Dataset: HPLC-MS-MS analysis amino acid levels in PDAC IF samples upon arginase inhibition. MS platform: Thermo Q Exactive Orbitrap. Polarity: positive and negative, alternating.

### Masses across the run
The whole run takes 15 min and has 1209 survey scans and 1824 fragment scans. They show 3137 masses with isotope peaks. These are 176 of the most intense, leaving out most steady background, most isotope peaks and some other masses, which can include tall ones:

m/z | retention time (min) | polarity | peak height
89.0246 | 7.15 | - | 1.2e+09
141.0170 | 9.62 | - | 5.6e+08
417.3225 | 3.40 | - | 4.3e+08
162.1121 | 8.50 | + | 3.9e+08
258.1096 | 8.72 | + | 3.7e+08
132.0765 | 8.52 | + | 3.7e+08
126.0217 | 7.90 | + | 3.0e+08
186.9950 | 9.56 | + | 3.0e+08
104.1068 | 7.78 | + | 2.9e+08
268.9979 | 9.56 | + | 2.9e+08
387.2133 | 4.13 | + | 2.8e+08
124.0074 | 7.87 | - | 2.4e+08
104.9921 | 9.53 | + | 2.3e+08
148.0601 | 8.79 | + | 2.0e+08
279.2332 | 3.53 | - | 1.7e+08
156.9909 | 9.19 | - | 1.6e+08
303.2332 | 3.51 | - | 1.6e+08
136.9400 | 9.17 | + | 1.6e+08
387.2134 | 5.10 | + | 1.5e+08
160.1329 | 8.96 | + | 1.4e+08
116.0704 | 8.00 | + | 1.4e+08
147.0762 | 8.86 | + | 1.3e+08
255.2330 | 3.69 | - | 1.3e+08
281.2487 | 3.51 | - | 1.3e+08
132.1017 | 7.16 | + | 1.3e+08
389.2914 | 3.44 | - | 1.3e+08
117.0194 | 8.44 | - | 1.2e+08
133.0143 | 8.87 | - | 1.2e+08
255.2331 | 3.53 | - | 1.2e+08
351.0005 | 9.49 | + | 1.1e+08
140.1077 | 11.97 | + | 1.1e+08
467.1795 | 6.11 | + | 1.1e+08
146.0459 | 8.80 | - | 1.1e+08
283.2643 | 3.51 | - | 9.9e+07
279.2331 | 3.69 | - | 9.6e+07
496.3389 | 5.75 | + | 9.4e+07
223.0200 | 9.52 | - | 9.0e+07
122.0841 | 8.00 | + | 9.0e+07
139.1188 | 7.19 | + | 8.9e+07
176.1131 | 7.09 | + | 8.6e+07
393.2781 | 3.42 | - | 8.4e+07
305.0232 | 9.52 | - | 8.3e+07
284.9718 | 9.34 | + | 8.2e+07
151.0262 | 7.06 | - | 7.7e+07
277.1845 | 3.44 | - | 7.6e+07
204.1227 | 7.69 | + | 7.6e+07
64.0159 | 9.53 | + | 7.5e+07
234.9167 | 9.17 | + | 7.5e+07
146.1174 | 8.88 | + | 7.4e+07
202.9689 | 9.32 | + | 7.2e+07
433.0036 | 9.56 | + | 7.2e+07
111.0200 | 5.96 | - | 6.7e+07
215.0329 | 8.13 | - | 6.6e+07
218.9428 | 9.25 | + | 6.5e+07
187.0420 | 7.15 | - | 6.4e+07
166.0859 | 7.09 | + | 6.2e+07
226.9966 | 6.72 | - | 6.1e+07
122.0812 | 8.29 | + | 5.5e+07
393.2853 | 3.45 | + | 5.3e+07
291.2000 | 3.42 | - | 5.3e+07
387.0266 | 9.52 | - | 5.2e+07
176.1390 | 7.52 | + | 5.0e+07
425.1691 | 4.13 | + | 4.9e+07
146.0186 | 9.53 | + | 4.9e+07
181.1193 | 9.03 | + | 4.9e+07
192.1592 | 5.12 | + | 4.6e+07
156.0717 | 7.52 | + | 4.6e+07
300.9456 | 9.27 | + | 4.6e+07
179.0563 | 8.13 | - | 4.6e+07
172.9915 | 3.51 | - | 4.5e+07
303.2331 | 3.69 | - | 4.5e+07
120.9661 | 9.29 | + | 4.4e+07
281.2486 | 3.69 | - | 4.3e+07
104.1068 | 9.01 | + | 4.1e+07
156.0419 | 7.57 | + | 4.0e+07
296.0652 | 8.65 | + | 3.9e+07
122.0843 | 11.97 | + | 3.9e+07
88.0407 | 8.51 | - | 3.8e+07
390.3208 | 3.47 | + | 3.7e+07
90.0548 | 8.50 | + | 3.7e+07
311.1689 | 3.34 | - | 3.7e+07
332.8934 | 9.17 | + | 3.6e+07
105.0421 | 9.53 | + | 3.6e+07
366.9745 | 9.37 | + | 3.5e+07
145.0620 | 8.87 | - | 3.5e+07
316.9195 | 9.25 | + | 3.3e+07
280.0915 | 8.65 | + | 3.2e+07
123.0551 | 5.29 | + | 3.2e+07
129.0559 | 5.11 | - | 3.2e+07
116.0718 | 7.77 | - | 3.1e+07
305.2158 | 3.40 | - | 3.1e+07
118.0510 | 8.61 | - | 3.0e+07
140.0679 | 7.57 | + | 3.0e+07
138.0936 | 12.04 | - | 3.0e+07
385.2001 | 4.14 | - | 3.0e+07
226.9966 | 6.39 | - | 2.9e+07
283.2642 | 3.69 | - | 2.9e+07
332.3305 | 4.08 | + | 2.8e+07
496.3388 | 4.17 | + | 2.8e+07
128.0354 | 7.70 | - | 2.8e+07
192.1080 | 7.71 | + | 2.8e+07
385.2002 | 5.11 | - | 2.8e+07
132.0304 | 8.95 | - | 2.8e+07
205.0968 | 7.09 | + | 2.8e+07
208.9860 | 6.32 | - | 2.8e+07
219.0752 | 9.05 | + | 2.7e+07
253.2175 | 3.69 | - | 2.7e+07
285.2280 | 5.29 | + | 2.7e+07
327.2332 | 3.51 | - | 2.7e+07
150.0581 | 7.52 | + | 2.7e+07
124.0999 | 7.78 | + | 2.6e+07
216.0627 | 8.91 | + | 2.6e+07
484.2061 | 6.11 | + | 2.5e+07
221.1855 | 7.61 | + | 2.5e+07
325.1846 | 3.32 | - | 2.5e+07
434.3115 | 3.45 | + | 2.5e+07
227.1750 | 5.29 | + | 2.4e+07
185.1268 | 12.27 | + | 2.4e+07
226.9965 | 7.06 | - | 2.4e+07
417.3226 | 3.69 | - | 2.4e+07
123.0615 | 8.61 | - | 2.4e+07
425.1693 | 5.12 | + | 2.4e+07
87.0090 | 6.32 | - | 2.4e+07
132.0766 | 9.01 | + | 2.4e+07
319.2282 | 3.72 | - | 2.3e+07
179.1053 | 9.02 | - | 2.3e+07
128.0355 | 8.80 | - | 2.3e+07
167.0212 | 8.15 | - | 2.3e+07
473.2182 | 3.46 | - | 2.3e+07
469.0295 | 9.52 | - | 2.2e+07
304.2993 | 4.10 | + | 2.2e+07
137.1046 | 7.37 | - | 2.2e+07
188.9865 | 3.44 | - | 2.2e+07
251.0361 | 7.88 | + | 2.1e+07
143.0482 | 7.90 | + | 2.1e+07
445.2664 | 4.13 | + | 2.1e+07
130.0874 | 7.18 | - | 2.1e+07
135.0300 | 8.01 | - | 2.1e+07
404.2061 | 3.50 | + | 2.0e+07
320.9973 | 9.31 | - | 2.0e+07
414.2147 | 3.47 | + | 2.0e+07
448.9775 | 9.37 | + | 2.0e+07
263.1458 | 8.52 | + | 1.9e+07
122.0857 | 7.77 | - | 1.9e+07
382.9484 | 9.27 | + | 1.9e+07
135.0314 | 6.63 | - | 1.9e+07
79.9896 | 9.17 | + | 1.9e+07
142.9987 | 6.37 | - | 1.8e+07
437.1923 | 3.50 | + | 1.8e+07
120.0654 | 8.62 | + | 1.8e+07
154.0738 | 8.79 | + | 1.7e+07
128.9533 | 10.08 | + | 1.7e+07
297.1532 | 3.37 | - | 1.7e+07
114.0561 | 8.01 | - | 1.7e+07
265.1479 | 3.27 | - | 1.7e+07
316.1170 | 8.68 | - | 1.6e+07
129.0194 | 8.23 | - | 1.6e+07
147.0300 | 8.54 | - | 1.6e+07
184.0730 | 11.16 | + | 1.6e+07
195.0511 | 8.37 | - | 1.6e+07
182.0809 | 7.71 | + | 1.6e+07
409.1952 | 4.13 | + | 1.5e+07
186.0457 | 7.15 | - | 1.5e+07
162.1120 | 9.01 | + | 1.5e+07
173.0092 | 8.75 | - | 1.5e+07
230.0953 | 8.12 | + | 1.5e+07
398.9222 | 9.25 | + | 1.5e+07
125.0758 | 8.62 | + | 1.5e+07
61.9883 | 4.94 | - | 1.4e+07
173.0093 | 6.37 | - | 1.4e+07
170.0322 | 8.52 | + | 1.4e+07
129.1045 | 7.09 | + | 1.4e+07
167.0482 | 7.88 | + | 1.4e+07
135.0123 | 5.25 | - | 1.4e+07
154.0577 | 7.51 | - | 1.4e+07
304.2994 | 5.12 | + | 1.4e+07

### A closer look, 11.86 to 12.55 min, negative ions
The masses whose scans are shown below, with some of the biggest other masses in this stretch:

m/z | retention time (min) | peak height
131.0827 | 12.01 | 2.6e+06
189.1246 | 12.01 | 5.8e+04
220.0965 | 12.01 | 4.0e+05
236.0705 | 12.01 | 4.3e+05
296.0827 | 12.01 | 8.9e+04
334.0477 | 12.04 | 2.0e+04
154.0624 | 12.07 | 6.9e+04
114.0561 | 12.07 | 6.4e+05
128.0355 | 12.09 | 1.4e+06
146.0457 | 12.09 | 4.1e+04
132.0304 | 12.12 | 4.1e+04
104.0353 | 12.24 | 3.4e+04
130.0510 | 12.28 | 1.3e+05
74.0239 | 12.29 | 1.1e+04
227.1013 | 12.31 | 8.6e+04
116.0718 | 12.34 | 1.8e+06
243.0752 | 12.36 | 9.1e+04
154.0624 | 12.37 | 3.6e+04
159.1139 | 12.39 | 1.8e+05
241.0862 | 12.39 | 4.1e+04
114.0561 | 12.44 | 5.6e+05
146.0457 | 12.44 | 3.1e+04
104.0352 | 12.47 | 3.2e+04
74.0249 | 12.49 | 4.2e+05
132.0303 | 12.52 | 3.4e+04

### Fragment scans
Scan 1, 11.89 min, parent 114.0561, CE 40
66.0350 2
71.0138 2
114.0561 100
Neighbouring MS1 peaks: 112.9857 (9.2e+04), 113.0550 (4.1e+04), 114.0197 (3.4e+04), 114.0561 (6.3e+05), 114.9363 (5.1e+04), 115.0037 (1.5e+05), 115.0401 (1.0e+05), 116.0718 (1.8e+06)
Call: Best ion formula, uncertain: C5H8NO2-.
Peak assignments:
66.0350 C4H4N- (loss of CH4O2)
71.0138 C3H3O2- (loss of C2H5N)
114.0561 C5H8NO2- precursor

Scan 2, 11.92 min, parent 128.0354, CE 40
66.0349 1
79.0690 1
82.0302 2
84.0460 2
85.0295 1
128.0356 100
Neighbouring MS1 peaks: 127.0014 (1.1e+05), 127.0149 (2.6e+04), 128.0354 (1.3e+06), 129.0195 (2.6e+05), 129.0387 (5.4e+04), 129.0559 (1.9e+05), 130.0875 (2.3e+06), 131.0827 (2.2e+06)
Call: The ion is C5H6NO3-.
Peak assignments:
66.0349 C4H4N- (loss of CH2O3)
82.0302 C4H4NO- (loss of CH2O2)
84.0460 C4H6NO- (loss of CO2)
85.0295 C4H5O2- (loss of HNCO)
128.0356 C5H6NO3- precursor

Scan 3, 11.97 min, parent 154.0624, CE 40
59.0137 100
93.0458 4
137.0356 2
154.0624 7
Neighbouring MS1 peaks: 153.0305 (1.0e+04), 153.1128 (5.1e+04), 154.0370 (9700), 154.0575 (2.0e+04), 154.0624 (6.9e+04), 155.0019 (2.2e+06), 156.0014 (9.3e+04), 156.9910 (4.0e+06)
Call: The ion is C6H8N3O2-.
Peak assignments:
59.0137 C2H3O2- (loss of C4H5N3)
154.0624 C6H8N3O2- precursor

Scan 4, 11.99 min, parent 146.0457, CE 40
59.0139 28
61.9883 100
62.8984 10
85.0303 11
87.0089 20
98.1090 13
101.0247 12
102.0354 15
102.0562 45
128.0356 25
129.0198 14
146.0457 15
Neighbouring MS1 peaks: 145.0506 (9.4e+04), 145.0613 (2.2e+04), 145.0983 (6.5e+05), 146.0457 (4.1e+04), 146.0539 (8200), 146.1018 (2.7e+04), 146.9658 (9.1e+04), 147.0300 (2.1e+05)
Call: The ion is C5H8NO4-.
Peak assignments:
59.0139 C2H3O2- (loss of C3H5NO2)
85.0303 C4H5O2- (loss of CH3NO2)
87.0089 C3H3O3- (loss of C2H5NO)
101.0247 C4H5O3- (loss of CH3NO)
102.0562 C4H8NO2- (loss of CO2)
128.0356 C5H6NO3- (loss of H2O)
129.0198 C5H5O4- (loss of NH3)
146.0457 C5H8NO4- precursor

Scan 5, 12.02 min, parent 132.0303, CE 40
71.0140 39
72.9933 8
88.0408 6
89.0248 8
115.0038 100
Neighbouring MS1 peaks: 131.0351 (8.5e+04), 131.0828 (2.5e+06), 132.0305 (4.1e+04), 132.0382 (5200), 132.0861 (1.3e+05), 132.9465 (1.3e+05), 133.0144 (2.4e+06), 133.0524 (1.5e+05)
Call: The ion is C4H6NO4-.
Peak assignments:
71.0140 C3H3O2- (loss of CH3NO2)
72.9933 C2HO3- (loss of C2H5NO)
88.0408 C3H6NO2- (loss of CO2)
89.0248 C3H5O3- (loss of HNCO)
115.0038 C4H3O4- (loss of NH3)

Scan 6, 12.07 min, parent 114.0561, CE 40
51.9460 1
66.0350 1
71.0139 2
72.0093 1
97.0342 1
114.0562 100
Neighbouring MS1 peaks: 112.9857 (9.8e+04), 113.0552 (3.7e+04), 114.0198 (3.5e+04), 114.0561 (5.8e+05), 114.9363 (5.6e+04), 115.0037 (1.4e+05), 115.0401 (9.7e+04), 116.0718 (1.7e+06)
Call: C5H8NO2-; most likely C5H9NO2 as [M-H]-. No structure assigned.
Possible structures for C5H9NO2 [M-H]- (probability):
0.26 Allylglycine, C=CCC(N)C(=O)O
0.74 other
Peak assignments:
66.0350 C4H4N- (loss of CH4O2)
71.0139 C3H3O2- (loss of C2H5N)
72.0093 C2H2NO2- (loss of C3H6)
114.0562 C5H8NO2- precursor

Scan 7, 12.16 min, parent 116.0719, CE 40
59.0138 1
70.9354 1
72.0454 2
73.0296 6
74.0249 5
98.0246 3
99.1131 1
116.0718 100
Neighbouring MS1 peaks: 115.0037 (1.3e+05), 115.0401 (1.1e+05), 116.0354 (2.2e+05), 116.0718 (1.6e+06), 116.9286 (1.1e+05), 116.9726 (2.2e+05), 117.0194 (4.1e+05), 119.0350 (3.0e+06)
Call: The ion is C5H10NO2-.
Peak assignments:
59.0138 C2H3O2- (loss of C3H7N)
72.0454 C3H6NO- (loss of C2H4O)
73.0296 C3H5O2- (loss of C2H5N)
74.0249 C2H4NO2- (loss of C3H6)
116.0718 C5H10NO2- precursor

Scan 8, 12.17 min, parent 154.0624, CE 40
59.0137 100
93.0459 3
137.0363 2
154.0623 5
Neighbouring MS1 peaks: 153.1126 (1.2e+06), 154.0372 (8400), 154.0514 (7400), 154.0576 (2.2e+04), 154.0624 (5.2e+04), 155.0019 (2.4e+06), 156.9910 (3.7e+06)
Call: The ion is C6H8N3O2-. Likely class: Carboxylic acids and derivatives.
Peak assignments:
59.0137 C2H3O2- (loss of C4H5N3)
154.0623 C6H8N3O2- precursor

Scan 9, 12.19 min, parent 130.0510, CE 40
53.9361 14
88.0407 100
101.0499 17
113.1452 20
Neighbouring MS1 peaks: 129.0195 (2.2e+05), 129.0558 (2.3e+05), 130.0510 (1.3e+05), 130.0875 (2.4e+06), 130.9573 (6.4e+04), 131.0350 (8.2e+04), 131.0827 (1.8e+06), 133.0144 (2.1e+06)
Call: Best ion formula, uncertain: C5H8NO3-. The spectrum may be mixed.
Peak assignments:
88.0407 C3H6NO2- (loss of C2H2O)

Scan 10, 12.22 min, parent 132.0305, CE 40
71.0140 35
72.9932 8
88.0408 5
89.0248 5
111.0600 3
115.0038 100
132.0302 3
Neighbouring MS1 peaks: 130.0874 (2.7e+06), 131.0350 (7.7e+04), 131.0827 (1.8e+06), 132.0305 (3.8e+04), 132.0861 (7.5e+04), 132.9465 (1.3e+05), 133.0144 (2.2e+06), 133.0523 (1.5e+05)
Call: The ion is C4H6NO4-. Likely class: Carboxylic acids and derivatives.
Peak assignments:
71.0140 C3H3O2- (loss of CH3NO2)
72.9932 C2HO3- (loss of C2H5NO)
88.0408 C3H6NO2- (loss of CO2)
89.0248 C3H5O3- (loss of HNCO)
115.0038 C4H3O4- (loss of NH3)
132.0302 C4H6NO4- precursor

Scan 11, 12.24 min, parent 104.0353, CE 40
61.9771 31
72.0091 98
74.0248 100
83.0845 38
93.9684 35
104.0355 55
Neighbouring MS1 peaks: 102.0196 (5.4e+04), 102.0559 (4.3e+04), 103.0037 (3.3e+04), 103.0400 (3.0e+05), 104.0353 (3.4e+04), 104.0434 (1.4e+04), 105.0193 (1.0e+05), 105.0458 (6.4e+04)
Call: C3H6NO3-; most likely C3H7NO3 as [M-H]-. No structure assigned.
Possible structures for C3H7NO3 [M-H]- (probability):
0.41 SERINE, NC(CO)C(=O)O
0.09 2,3-dihydroxypropanamide, NC(=O)C(O)CO
0.50 other
Peak assignments:
72.0091 C2H2NO2- (loss of CH4O)
74.0248 C2H4NO2- (loss of CH2O)
104.0355 C3H6NO3- precursor

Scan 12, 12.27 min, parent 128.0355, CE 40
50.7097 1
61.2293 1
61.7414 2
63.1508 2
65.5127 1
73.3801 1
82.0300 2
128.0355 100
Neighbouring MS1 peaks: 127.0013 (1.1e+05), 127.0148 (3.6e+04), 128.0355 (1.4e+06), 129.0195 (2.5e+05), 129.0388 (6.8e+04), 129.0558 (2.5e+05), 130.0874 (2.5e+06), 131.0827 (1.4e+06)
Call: The ion is C5H6NO3-. This scan alone may not settle the call.

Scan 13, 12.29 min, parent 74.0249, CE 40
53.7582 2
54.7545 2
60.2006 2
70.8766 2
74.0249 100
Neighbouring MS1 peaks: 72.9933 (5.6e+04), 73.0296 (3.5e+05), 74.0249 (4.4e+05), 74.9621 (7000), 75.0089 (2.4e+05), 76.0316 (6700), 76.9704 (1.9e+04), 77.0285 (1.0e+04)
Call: The ion is C2H4NO2-. May be an in-source fragment.

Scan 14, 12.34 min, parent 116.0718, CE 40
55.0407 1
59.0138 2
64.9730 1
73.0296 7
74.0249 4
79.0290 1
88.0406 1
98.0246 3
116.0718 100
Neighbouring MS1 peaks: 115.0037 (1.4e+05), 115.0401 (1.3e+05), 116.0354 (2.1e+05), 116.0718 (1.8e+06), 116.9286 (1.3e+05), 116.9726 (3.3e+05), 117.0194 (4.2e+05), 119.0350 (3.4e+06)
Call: The ion is C5H10NO2-.
Peak assignments:
59.0138 C2H3O2- (loss of C3H7N)
73.0296 C3H5O2- (loss of C2H5N)
74.0249 C2H4NO2- (loss of C3H6)
88.0406 C3H6NO2- (loss of C2H4)
116.0718 C5H10NO2- precursor

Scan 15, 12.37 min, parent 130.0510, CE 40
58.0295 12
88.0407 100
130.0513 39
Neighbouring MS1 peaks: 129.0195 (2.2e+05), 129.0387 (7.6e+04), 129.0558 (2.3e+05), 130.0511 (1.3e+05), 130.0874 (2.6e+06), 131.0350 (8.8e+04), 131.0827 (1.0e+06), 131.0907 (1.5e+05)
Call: The ion is C5H8NO3-. Likely class: Carboxylic acids and derivatives.
Peak assignments:
58.0295 C2H4NO- (loss of C3H4O2)
88.0407 C3H6NO2- (loss of C2H2O)
130.0513 C5H8NO3- precursor

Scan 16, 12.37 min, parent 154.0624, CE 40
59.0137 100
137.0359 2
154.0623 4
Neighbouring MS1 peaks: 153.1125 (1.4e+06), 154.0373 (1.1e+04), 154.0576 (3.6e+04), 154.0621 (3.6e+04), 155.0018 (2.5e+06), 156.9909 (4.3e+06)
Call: The ion is C6H8N3O2-.
Peak assignments:
59.0137 C2H3O2- (loss of C4H5N3)
154.0623 C6H8N3O2- precursor

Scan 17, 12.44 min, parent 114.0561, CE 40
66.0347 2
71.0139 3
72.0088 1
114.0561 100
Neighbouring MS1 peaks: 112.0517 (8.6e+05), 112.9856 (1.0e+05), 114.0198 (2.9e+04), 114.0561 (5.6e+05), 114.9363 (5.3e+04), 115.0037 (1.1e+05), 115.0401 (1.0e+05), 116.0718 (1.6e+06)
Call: C5H8NO2-; most likely C5H9NO2 as [M-H]-. No structure assigned.
Possible structures for C5H9NO2 [M-H]- (probability):
0.06 4-methylazetidine-2-carboxylic acid, CC1CC(C(=O)O)N1
0.06 Allylglycine, C=CCC(N)C(=O)O
0.05 Proline, O=C(O)C1CCCN1
0.83 other
Peak assignments:
66.0347 C4H4N- (loss of CH4O2)
71.0139 C3H3O2- (loss of C2H5N)
72.0088 C2H2NO2- (loss of C3H6)
114.0561 C5H8NO2- precursor

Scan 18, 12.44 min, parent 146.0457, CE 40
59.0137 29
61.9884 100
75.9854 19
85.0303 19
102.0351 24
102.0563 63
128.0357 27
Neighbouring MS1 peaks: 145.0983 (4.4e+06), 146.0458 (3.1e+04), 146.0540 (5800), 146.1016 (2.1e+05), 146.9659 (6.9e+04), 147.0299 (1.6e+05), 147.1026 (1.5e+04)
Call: The ion is C5H8NO4-.
Peak assignments:
59.0137 C2H3O2- (loss of C3H5NO2)
85.0303 C4H5O2- (loss of CH3NO2)
102.0563 C4H8NO2- (loss of CO2)
128.0357 C5H6NO3- (loss of H2O)

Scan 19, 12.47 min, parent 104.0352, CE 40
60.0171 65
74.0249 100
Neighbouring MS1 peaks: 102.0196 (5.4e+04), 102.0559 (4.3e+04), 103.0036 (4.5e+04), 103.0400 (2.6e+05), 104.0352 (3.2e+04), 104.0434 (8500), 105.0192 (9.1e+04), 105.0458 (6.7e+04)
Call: C3H6NO3-; most likely C3H7NO3 as [M-H]-. No structure assigned.
Peak assignments:
74.0249 C2H4NO2- (loss of CH2O)

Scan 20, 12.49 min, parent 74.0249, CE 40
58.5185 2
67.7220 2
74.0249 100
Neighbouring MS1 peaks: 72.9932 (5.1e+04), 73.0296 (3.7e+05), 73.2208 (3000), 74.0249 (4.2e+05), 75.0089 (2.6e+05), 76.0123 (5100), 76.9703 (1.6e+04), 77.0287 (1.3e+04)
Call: The ion is C2H4NO2-. May be an in-source fragment.

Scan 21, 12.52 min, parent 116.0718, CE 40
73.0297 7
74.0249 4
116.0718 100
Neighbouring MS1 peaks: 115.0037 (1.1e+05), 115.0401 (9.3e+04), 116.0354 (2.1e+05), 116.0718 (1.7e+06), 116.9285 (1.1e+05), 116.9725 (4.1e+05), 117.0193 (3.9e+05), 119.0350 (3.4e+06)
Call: The ion is C5H10NO2-.
Peak assignments:
73.0297 C3H5O2- (loss of C2H5N)
74.0249 C2H4NO2- (loss of C3H6)
116.0718 C5H10NO2- precursor

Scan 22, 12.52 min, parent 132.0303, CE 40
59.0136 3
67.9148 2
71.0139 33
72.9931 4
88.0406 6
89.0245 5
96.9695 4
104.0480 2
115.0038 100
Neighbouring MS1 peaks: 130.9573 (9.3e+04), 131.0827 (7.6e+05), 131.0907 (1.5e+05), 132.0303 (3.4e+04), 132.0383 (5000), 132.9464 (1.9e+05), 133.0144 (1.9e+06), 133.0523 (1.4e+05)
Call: The ion is C4H6NO4-.
Peak assignments:
71.0139 C3H3O2- (loss of CH3NO2)
72.9931 C2HO3- (loss of C2H5NO)
88.0406 C3H6NO2- (loss of CO2)
89.0245 C3H5O3- (loss of HNCO)
115.0038 C4H3O4- (loss of NH3)

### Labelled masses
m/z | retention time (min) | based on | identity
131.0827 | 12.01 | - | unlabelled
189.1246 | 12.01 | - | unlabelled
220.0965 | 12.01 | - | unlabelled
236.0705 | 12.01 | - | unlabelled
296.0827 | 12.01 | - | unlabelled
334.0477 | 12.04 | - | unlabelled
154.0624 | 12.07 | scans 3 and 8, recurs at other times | C6H8N3O2- (perhaps background, or a peak's tail)
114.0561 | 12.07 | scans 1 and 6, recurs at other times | probably C5H9NO2 [M-H]- (perhaps background, or a peak's tail)
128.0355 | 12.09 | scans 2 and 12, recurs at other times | C5H6NO3- (perhaps background, or a peak's tail)
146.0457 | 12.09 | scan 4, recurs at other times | C5H8NO4- (perhaps background, or a peak's tail)
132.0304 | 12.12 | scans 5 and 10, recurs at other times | C4H6NO4- (perhaps background, or a peak's tail)
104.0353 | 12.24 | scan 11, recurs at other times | probably C3H7NO3 [M-H]- (perhaps background, or a peak's tail)
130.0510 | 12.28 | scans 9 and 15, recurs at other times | tentatively C5H8NO3- (the spectrum may be mixed) (perhaps background, or a peak's tail)
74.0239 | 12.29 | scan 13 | probably C2H4NO2-
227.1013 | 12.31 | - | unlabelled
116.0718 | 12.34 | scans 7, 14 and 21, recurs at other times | C5H10NO2- (perhaps background, or a peak's tail)
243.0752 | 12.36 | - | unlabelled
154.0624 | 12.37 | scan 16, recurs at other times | C6H8N3O2- (perhaps background, or a peak's tail)
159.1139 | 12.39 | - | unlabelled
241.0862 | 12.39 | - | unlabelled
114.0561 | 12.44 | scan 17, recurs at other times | probably C5H9NO2 [M-H]- (perhaps background, or a peak's tail)
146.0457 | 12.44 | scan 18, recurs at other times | C5H8NO4- (perhaps background, or a peak's tail)
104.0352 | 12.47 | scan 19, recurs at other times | probably C3H7NO3 [M-H]- (perhaps background, or a peak's tail)
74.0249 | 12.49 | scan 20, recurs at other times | probably C2H4NO2- (perhaps background, or a peak's tail)
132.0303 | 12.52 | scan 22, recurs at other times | C4H6NO4- (perhaps background, or a peak's tail)